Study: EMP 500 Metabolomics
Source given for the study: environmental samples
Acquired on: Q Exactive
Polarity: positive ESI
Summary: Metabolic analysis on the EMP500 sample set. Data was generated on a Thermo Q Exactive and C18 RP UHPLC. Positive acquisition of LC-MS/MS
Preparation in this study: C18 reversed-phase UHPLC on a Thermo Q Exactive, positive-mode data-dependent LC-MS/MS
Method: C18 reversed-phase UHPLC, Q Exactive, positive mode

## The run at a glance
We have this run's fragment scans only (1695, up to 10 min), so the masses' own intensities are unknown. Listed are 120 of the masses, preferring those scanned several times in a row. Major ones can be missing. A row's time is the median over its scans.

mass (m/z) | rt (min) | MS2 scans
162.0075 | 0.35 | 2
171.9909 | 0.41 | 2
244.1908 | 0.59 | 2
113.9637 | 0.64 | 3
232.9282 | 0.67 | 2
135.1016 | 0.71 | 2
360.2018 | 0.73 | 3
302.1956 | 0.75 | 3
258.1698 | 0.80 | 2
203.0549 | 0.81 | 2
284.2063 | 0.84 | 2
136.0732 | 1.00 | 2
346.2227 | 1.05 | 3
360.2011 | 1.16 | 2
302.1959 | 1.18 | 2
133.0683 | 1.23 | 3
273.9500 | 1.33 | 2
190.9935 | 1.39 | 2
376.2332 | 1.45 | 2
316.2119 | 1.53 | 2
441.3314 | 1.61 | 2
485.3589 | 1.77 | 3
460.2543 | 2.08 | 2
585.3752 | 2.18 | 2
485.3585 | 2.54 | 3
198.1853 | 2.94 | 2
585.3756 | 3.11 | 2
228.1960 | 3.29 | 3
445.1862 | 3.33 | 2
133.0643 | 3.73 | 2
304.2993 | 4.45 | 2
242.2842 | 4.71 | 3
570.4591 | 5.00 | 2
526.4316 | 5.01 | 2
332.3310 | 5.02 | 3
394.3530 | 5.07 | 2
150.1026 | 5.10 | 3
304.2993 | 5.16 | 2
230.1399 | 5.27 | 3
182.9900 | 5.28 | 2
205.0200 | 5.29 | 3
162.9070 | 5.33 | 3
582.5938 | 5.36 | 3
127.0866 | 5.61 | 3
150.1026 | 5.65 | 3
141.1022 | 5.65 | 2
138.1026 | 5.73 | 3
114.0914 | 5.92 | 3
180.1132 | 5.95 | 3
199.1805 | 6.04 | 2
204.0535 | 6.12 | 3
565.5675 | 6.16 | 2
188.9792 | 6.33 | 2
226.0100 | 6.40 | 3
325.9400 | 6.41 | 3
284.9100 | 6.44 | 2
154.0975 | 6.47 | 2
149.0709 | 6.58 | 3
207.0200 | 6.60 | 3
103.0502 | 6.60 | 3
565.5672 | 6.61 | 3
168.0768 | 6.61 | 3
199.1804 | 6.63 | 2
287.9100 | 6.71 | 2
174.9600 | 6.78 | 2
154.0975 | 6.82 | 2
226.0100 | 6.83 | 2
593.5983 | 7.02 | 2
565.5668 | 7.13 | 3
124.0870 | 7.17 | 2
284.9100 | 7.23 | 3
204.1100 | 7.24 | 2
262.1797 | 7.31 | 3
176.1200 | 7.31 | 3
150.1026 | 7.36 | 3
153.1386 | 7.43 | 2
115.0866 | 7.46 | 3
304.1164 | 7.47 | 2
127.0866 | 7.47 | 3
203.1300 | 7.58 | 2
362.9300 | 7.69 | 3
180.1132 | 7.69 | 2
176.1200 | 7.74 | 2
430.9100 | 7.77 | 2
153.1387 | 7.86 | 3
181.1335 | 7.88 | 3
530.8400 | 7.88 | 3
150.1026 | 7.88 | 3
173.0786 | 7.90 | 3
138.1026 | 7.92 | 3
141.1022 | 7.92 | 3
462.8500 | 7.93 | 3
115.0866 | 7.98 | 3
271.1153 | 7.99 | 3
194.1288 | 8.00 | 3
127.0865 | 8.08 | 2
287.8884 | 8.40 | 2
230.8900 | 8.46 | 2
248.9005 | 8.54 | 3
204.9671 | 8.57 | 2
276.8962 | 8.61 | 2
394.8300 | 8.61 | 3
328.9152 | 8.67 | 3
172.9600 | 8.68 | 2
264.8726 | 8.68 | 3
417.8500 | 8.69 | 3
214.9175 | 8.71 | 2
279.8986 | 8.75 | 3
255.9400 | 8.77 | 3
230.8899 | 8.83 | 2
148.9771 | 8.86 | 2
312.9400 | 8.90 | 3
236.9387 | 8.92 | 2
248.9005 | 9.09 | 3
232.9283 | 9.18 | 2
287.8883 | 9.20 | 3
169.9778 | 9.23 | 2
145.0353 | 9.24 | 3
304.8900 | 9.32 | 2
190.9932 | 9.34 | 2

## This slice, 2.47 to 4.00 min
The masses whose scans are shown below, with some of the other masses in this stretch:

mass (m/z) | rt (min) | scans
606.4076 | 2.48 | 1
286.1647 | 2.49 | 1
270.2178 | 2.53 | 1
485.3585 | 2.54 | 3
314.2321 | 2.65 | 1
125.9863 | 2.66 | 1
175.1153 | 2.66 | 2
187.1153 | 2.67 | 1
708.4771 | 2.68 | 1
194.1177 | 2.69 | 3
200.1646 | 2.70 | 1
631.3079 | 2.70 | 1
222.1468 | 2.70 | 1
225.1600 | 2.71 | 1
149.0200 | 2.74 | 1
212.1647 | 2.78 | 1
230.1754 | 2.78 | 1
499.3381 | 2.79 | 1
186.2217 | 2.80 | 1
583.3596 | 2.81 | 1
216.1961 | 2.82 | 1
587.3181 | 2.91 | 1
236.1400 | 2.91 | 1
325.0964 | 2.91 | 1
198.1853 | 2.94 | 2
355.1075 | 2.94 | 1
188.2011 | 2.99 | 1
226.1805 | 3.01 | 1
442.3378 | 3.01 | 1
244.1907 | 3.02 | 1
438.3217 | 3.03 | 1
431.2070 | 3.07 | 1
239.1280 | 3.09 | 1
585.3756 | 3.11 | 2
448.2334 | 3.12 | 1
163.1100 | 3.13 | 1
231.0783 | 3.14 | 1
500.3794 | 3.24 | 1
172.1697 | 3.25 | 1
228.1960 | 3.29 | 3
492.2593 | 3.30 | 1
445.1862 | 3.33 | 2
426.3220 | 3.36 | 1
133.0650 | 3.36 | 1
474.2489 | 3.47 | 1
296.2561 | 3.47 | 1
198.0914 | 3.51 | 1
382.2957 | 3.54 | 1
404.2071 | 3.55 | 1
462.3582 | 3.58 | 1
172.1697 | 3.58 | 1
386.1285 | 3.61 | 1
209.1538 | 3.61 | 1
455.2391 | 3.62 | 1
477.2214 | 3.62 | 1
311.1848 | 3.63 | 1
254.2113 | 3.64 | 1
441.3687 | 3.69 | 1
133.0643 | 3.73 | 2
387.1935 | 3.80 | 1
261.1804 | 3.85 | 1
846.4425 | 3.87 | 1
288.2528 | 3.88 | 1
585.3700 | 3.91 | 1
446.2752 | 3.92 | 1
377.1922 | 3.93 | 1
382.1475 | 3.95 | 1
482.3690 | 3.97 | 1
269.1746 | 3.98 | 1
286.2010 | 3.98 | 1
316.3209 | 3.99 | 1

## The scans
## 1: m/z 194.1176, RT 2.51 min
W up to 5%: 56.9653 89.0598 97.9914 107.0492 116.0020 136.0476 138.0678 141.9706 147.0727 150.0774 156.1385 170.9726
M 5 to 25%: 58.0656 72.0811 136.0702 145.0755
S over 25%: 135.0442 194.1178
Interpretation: Ion C11H16NO2+, likely [M]+ of C11H16NO2; structure open.
Chance of each structure for C11H16NO2 [M]+:
(4-carboxyphenyl)methyl-trimethylazanium, C[N+](C)(C)Cc1ccc(C(=O)O)cc1 (57%)
(3-carboxyphenyl)methyl-trimethylazanium, C[N+](C)(C)Cc1cccc(C(=O)O)c1 (6%)
none of these (37%)
Peak assignments:
58.0656 C3H8N+
72.0811 C4H10N+
107.0492 C7H7O+ (loss of C4H9NO)
135.0442 C8H7O2+ (loss of C3H9N)
194.1178 C11H16NO2+ precursor

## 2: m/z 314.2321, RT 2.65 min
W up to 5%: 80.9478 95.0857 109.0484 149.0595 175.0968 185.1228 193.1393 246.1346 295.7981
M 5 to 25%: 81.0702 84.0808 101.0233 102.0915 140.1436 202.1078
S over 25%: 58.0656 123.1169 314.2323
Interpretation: Ion formula C17H32NO4+; adduct and structure open. Likely class: Fatty Acyls.
Peak assignments:
58.0656 C3H8N+
81.0702 C6H9+
84.0808 C5H10N+
101.0233 C4H5O3+
102.0915 C5H12NO+
123.1169 C9H15+
140.1436 C9H18N+
202.1078 C9H16NO4+
314.2323 C17H32NO4+ precursor

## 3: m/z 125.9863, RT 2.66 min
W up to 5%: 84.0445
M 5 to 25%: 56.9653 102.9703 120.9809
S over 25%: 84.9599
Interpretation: Reads as calcium adduct ion (CaC3H4NO2+).

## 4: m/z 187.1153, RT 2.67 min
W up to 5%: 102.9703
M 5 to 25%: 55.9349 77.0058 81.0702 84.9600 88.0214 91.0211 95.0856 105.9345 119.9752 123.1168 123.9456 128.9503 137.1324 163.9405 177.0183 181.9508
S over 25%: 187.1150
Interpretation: Ion C10H19OS+, likely [M+H]+ of C10H18OS; structure open.

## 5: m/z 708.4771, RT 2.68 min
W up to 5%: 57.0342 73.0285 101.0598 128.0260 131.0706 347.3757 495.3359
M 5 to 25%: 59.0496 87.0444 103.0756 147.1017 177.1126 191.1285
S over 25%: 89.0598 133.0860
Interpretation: Ion C32H70NO15+, likely [M+NH4]+ of C32H66O15; structure open. Likely class: Organooxygen compounds.
Peak assignments:
59.0496 C3H7O+
87.0444 C4H7O2+
89.0598 C4H9O2+
101.0598 C5H9O2+
103.0756 C5H11O2+
133.0860 C6H13O3+
147.1017 C7H15O3+
177.1126 C8H17O4+
191.1285 C9H19O4+

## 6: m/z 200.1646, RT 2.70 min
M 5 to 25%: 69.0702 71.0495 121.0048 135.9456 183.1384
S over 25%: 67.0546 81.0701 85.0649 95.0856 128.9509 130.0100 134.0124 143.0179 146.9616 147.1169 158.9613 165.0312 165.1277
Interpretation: Tentative composition C11H22NO2+.
Peak assignments:
67.0546 C5H7+
69.0702 C5H9+
71.0495 C4H7O+
81.0701 C6H9+
85.0649 C5H9O+
95.0856 C7H11+
147.1169 C11H15+ (loss of 2 H2O + NH3)
165.1277 C11H17O+ (loss of H2O + NH3)
183.1384 C11H19O2+ (loss of NH3)

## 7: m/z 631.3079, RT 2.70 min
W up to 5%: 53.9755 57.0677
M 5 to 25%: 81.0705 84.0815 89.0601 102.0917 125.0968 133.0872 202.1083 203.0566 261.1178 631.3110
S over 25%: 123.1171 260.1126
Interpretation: Low-mass fragments fit 125.0968 C8H13O+, 123.1171 C9H15+, 102.0917 C5H12NO+, 89.0601 C4H9O2+, 84.0815 C5H10N+, 81.0705 C6H9+. No formula scored well. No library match.

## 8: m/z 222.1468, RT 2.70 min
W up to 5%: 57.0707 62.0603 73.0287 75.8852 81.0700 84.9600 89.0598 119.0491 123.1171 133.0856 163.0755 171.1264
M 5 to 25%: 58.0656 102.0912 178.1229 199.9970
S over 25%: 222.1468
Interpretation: Tentative composition C11H21NNaO2+. This ion alone may not settle the call.
Peak assignments:
57.0707 C4H9+
58.0656 C3H8N+
62.0603 C2H8NO+
73.0287 C3H5O2+
81.0700 C6H9+
102.0912 C5H12NO+
123.1171 C9H15+ (loss of C2H6NNaO2)
222.1468 C11H21NNaO2+ precursor

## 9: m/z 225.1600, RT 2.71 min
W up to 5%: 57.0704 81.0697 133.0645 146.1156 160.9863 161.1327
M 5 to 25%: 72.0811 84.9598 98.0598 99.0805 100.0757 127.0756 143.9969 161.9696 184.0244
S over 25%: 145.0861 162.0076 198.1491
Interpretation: Tentative composition C12H21N2O2+.
Peak assignments:
72.0811 C4H10N+
98.0598 C5H8NO+
99.0805 C6H11O+
100.0757 C5H10NO+
127.0756 C7H11O2+ (loss of C5H10N2)
198.1491 C11H20NO2+ (loss of HCN)

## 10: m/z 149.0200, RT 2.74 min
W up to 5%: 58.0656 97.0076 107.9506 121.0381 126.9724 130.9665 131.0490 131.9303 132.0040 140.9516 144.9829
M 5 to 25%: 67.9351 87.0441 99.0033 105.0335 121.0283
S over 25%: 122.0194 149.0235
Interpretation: No formula scored well. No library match.

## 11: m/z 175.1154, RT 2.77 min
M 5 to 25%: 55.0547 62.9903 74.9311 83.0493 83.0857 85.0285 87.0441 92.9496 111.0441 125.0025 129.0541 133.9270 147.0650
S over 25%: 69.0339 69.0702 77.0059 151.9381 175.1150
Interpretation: Ion C9H19OS+, likely [M+H]+ of C9H18OS; structure open.
Chance of each structure for C9H18OS [M+H]+:
CCCCCCCCC=S=O (in silico) (12%)
none of these (88%)
Peak assignments:
55.0547 C4H7+
62.9903 CH3OS+
69.0339 C4H5O+
69.0702 C5H9+
77.0059 C2H5OS+ (loss of C7H14)
83.0493 C5H7O+
83.0857 C6H11+ (loss of C3H8OS)
175.1150 C9H19OS+ precursor

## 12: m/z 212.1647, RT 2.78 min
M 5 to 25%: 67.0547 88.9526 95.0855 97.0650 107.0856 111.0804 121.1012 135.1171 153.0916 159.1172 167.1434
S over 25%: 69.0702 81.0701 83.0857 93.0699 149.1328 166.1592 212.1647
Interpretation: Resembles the [M+H-H2O]+ spectrum of Dodecanedioic acid (O=C(O)CCCCCCCCCCC(=O)O, m/z 213.1485); the precursor differs by +HN -O. That gives C12H22NO2+. The formula is firmer than the structure.
Peak assignments:
67.0547 C5H7+
69.0702 C5H9+
81.0701 C6H9+
83.0857 C6H11+
93.0699 C7H9+
95.0855 C7H11+
97.0650 C6H9O+
107.0856 C8H11+
111.0804 C7H11O+
121.1012 C9H13+ (loss of C3H9NO2)
135.1171 C10H15+ (loss of C2H7NO2)
149.1328 C11H17+ (loss of CH5NO2)
159.1172 C12H15+ (loss of 2 H2O + NH3)
166.1592 C11H20N+ (loss of CH2O2)
167.1434 C11H19O+ (loss of CH3NO)
212.1647 C12H22NO2+ precursor

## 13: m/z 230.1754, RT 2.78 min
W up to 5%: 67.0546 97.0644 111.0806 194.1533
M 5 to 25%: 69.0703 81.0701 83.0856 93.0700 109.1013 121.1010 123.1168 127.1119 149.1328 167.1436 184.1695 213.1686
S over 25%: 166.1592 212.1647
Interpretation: Ion C12H24NO3+, likely [M+H]+ of C12H23NO3; structure open. Likely class: Fatty Acyls.
Chance of each structure for C12H23NO3 [M+H]+:
12-amino-12-oxododecanoic acid, NC(=O)CCCCCCCCCCC(=O)O (in silico) (21%)
none of these (79%)
Peak assignments:
67.0546 C5H7+
69.0703 C5H9+
81.0701 C6H9+
83.0856 C6H11+
93.0700 C7H9+
97.0644 C6H9O+
109.1013 C8H13+
121.1010 C9H13+
123.1168 C9H15+
127.1119 C8H15O+
149.1328 C11H17+
166.1592 C11H20N+ (loss of CH2O2 + H2O)
167.1436 C11H19O+ (loss of CH5NO2)
184.1695 C11H22NO+ (loss of CH2O2)
194.1533 C12H20NO+ (loss of 2 H2O)
212.1647 C12H22NO2+ (loss of H2O)

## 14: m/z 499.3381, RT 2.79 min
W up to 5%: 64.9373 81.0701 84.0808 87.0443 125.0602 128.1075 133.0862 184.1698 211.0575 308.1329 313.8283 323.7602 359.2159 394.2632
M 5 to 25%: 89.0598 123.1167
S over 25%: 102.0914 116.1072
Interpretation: Tentative composition C26H47N2O7+. This ion alone may not settle the call.
Peak assignments:
102.0914 C5H12NO+
116.1072 C6H14NO+
123.1167 C9H15+

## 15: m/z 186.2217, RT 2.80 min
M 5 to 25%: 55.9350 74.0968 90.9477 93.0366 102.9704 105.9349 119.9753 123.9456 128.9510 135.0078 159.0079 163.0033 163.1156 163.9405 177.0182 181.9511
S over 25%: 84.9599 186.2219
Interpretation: Ion formula C12H28N+; adduct and structure open. A better scan would help confirm this.

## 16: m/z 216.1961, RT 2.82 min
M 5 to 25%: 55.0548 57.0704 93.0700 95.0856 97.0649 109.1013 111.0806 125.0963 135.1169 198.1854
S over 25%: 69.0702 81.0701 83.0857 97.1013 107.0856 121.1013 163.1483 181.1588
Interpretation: Ion formula C12H26NO2+; adduct and structure open. Likely class: Fatty Acyls.
Peak assignments:
55.0548 C4H7+
57.0704 C4H9+
69.0702 C5H9+
81.0701 C6H9+
83.0857 C6H11+
93.0700 C7H9+
95.0856 C7H11+
97.0649 C6H9O+
97.1013 C7H13+
107.0856 C8H11+
109.1013 C8H13+
111.0806 C7H11O+
121.1013 C9H13+
135.1169 C10H15+
163.1483 C12H19+ (loss of 2 H2O + NH3)
181.1588 C12H21O+ (loss of H2O + NH3)
198.1854 C12H24NO+ (loss of H2O)

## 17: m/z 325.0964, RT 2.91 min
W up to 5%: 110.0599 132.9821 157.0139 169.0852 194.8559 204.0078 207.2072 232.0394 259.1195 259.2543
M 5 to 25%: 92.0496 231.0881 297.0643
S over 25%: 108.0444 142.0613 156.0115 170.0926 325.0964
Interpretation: Level 3: related to the [M+H]+ ion of sulfacytine, CCn1ccc(NS(=O)(=O)c2ccc(N)cc2)nc1=O, with +CH2O (+30.0106 Da). Ion C13H17N4O4S+, neutral C13H16N4O4S. Treat the relationship as a lead only.
Peak assignments:
92.0496 C6H6N+
108.0444 C6H6NO+
110.0599 C6H8NO+
142.0613 C5H8N3O2+
156.0115 C6H6NO2S+
170.0926 C7H12N3O2+
325.0964 C13H17N4O4S+ precursor

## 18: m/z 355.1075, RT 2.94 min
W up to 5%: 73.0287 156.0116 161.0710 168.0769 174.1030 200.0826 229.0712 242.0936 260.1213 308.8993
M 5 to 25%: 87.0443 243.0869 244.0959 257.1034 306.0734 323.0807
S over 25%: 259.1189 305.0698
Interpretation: Ion C14H19N4O5S+, likely [M+H]+ of C14H18N4O5S; structure open.
Peak assignments:
87.0443 C4H7O2+
243.0869 C12H11N4O2+
244.0959 C12H12N4O2+•
257.1034 C13H13N4O2+
259.1189 C13H15N4O2+ (loss of CH4O3S)
305.0698 C13H13N4O3S+
323.0807 C13H15N4O4S+ (loss of CH4O)

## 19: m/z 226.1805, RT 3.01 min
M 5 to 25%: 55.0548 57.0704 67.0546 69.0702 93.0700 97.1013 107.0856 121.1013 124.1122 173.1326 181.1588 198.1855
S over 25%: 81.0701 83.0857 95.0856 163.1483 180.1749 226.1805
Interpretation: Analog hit: FA 13:1;O2 | [M+H-H2O]+ | delta -0.9840 | +HN -O. Ion formula C13H24NO2+. Reads as O replaced by NH (such as acid to amide). The scaffold is a hypothesis.
Peak assignments:
55.0548 C4H7+
57.0704 C4H9+
67.0546 C5H7+
69.0702 C5H9+
81.0701 C6H9+
83.0857 C6H11+
93.0700 C7H9+
95.0856 C7H11+
97.1013 C7H13+
107.0856 C8H11+
121.1013 C9H13+
124.1122 C8H14N+
163.1483 C12H19+ (loss of CH5NO2)
180.1749 C12H22N+ (loss of CH2O2)
181.1588 C12H21O+ (loss of CH3NO)
226.1805 C13H24NO2+ precursor

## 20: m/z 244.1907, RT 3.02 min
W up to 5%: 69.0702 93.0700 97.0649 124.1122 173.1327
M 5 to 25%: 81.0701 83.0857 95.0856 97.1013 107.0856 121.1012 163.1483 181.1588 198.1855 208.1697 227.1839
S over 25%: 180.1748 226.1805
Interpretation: Ion C13H26NO3+, likely [M+H]+ of C13H25NO3; structure open.
Chance of each structure for C13H25NO3 [M+H]+:
13-amino-13-oxotridecanoic acid, NC(=O)CCCCCCCCCCCC(=O)O (in silico) (21%)
none of these (79%)
Peak assignments:
81.0701 C6H9+
83.0857 C6H11+
95.0856 C7H11+
97.1013 C7H13+
107.0856 C8H11+
121.1012 C9H13+
163.1483 C12H19+
173.1327 C13H17+
180.1748 C12H22N+ (loss of CH2O2 + H2O)
181.1588 C12H21O+ (loss of CH5NO2)
198.1855 C12H24NO+ (loss of CH2O2)
208.1697 C13H22NO+ (loss of 2 H2O)
226.1805 C13H24NO2+ (loss of H2O)

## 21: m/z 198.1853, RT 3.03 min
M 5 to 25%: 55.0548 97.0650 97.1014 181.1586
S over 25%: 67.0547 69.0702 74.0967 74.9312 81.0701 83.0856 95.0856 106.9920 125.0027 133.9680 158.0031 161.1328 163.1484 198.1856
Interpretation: Ion formula C12H24NO+; adduct and structure open.
Peak assignments:
55.0548 C4H7+
67.0547 C5H7+
69.0702 C5H9+
81.0701 C6H9+
83.0856 C6H11+
95.0856 C7H11+
97.0650 C6H9O+
97.1014 C7H13+
163.1484 C12H19+ (loss of H2O + NH3)
181.1586 C12H21O+ (loss of NH3)
198.1856 C12H24NO+ precursor

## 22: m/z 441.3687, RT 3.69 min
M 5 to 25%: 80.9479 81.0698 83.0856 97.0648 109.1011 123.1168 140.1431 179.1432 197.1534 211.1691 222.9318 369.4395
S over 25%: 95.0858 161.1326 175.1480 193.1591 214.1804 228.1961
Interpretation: Tentative formulas, best first: C25H49N2O4+ 0.72. Top candidate: [M+H]+ of C25H48N2O4. Under C25H49N2O4+: fragment formulas: 228.1961 C13H26NO2+, 214.1804 C12H24NO2+, 211.1691 C13H23O2+, 197.1534 C12H21O2+, 193.1591 C13H21O+, 179.1432 C12H19O+, 175.1480 C13H19+, 161.1326 C12H17+, 140.1431 C9H18N+, 123.1168 C9H15+, 109.1011 C8H13+, 97.0648 C6H9O+, 95.0858 C7H11+, 83.0856 C6H11+, 81.0698 C6H9+. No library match.

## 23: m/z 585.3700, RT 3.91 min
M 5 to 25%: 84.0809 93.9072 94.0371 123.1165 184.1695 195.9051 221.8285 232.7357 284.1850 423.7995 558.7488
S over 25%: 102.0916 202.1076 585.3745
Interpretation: Low-mass fragments fit 123.1165 C9H15+, 102.0916 C5H12NO+, 84.0809 C5H10N+. Tentative formulas, best first: C37H49N2O4+ 0.12. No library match.

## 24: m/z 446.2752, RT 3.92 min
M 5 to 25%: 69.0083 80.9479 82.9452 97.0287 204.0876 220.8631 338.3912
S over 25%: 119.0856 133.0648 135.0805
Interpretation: Tentative composition C22H40NO8+. This ion alone may not settle the call.
Peak assignments:
97.0287 C5H5O2+
119.0856 C9H11+
133.0648 C9H9O+
135.0805 C9H11O+
204.0876 C8H14NO5+

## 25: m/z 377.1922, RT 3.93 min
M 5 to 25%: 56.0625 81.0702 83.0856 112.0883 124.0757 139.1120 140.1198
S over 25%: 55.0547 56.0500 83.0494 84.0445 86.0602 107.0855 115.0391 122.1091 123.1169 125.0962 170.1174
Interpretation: Tentative composition C19H30NaO6+. A better scan would help confirm this.
Peak assignments:
55.0547 C4H7+
81.0702 C6H9+
83.0494 C5H7O+
83.0856 C6H11+
107.0855 C8H11+
115.0391 C5H7O3+
123.1169 C9H15+
125.0962 C8H13O+
139.1120 C9H15O+

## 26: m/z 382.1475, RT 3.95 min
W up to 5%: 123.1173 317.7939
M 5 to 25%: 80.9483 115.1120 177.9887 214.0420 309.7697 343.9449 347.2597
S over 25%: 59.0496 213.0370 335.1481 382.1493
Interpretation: Tentative formulas, best first: C22H24NO3S+ 0.51; C16H25NNaO8+ 0.34. Top candidate: [M+H]+ of C22H23NO3S. Under C22H24NO3S+: assigned ions: 213.0370 C13H9OS+, 123.1173 C9H15+, 115.1120 C7H15O+, 59.0496 C3H7O+. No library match.

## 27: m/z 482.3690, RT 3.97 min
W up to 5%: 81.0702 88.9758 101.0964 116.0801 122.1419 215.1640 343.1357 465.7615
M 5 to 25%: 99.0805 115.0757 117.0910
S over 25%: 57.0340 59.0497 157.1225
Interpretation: Ion C24H52NO8+, likely [M+NH4]+ of C24H48O8; structure open. Likely class: Organooxygen compounds.
Chance of each structure for C24H48O8 [M+NH4]+:
C=CCOCC(C)OCC(C)OCC(C)OCC(C)OCC(C)OCC(C)OCC(C)O (in silico) (22%)
none of these (78%)
Peak assignments:
57.0340 C3H5O+
59.0497 C3H7O+
99.0805 C6H11O+
115.0757 C6H11O2+
117.0910 C6H13O2+
157.1225 C9H17O2+

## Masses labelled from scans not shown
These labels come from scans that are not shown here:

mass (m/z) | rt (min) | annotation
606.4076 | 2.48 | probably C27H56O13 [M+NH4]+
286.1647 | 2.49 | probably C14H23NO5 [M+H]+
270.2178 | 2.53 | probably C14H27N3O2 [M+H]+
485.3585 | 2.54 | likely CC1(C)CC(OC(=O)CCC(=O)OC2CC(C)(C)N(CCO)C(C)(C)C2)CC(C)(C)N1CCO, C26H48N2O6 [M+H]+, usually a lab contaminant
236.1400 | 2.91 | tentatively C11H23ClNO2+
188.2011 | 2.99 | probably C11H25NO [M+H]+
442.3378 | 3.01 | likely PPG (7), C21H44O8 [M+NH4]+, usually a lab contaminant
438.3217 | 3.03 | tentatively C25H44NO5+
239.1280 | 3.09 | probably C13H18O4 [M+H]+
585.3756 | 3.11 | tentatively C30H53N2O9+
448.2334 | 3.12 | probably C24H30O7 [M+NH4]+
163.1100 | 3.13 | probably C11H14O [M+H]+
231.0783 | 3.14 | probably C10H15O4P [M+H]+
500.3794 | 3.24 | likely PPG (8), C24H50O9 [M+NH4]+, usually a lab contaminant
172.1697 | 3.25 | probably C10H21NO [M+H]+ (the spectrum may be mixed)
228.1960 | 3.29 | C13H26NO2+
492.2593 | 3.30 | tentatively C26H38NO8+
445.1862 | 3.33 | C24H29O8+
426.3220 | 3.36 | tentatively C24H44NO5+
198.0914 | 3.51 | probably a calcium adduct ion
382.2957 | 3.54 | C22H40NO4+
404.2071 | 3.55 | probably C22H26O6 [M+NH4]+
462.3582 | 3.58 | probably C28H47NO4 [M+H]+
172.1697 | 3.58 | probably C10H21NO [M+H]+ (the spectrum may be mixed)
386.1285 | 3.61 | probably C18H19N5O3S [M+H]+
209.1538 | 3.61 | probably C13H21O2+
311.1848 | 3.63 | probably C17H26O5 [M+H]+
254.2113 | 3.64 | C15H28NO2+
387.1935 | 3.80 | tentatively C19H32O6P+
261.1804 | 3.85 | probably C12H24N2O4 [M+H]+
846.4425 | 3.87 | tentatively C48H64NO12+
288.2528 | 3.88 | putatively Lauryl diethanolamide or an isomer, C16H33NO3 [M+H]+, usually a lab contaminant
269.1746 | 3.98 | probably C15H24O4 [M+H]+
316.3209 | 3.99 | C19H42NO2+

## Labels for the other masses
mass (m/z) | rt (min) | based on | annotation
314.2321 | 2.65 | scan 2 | C17H32NO4+
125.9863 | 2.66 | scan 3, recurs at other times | probably a calcium adduct ion (perhaps background, or a peak's tail)
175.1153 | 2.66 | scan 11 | probably C9H18OS [M+H]+
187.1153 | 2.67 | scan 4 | probably C10H18OS [M+H]+
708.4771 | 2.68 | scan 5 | probably C32H66O15 [M+NH4]+
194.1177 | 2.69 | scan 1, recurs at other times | probably C11H16NO2 [M]+ (perhaps background, or a peak's tail)
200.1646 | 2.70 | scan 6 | tentatively C11H22NO2+
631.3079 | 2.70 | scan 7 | not assigned
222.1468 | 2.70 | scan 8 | tentatively C11H21NNaO2+
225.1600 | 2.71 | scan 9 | tentatively C12H21N2O2+
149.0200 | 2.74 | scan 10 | not assigned
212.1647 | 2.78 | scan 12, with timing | probably [M+H-H2O]+ of the molecule that gives 230.1754 (C12H23NO3)
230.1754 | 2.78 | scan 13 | probably C12H23NO3 [M+H]+
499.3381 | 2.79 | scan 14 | tentatively C26H47N2O7+
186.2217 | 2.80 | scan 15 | probably C12H28N+
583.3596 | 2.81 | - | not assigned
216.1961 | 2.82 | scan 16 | C12H26NO2+
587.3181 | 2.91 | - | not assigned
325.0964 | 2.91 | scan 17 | probably C13H16N4O4S [M+H]+
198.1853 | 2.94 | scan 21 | C12H24NO+
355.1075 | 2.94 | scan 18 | probably C14H18N4O5S [M+H]+
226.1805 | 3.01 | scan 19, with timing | probably [M+H-H2O]+ of the molecule that gives 244.1907 (C13H25NO3)
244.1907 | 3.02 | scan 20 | probably C13H25NO3 [M+H]+
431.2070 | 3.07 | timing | probably [M+H]+ of the molecule that gives 448.2334 (C24H30O7)
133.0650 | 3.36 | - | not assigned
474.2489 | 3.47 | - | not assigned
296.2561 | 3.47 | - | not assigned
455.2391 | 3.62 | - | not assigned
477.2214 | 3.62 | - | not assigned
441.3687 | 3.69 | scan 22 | not assigned
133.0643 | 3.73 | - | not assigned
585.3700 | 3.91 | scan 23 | not assigned
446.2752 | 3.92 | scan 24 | tentatively C22H40NO8+
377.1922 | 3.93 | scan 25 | tentatively C19H30NaO6+
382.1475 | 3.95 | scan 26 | not assigned
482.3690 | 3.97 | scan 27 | probably C24H48O8 [M+NH4]+
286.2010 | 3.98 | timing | probably [M+NH4]+ of the molecule that gives 269.1746 (C15H24O4)

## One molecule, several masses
- At 2.78 min, 2 masses probably come from one molecule, C12H23NO3: 230.1754 [M+H]+ and 212.1647 [M+H-H2O]+.
- At 3.02 min, 2 masses probably come from one molecule, C13H25NO3: 244.1907 [M+H]+ and 226.1805 [M+H-H2O]+.
- At 3.12 min, 2 masses probably come from one molecule, C24H30O7: 448.2334 [M+NH4]+ and 431.2070 [M+H]+.
- At 3.98 min, 2 masses probably come from one molecule, C15H24O4: 269.1746 [M+H]+ and 286.2010 [M+NH4]+.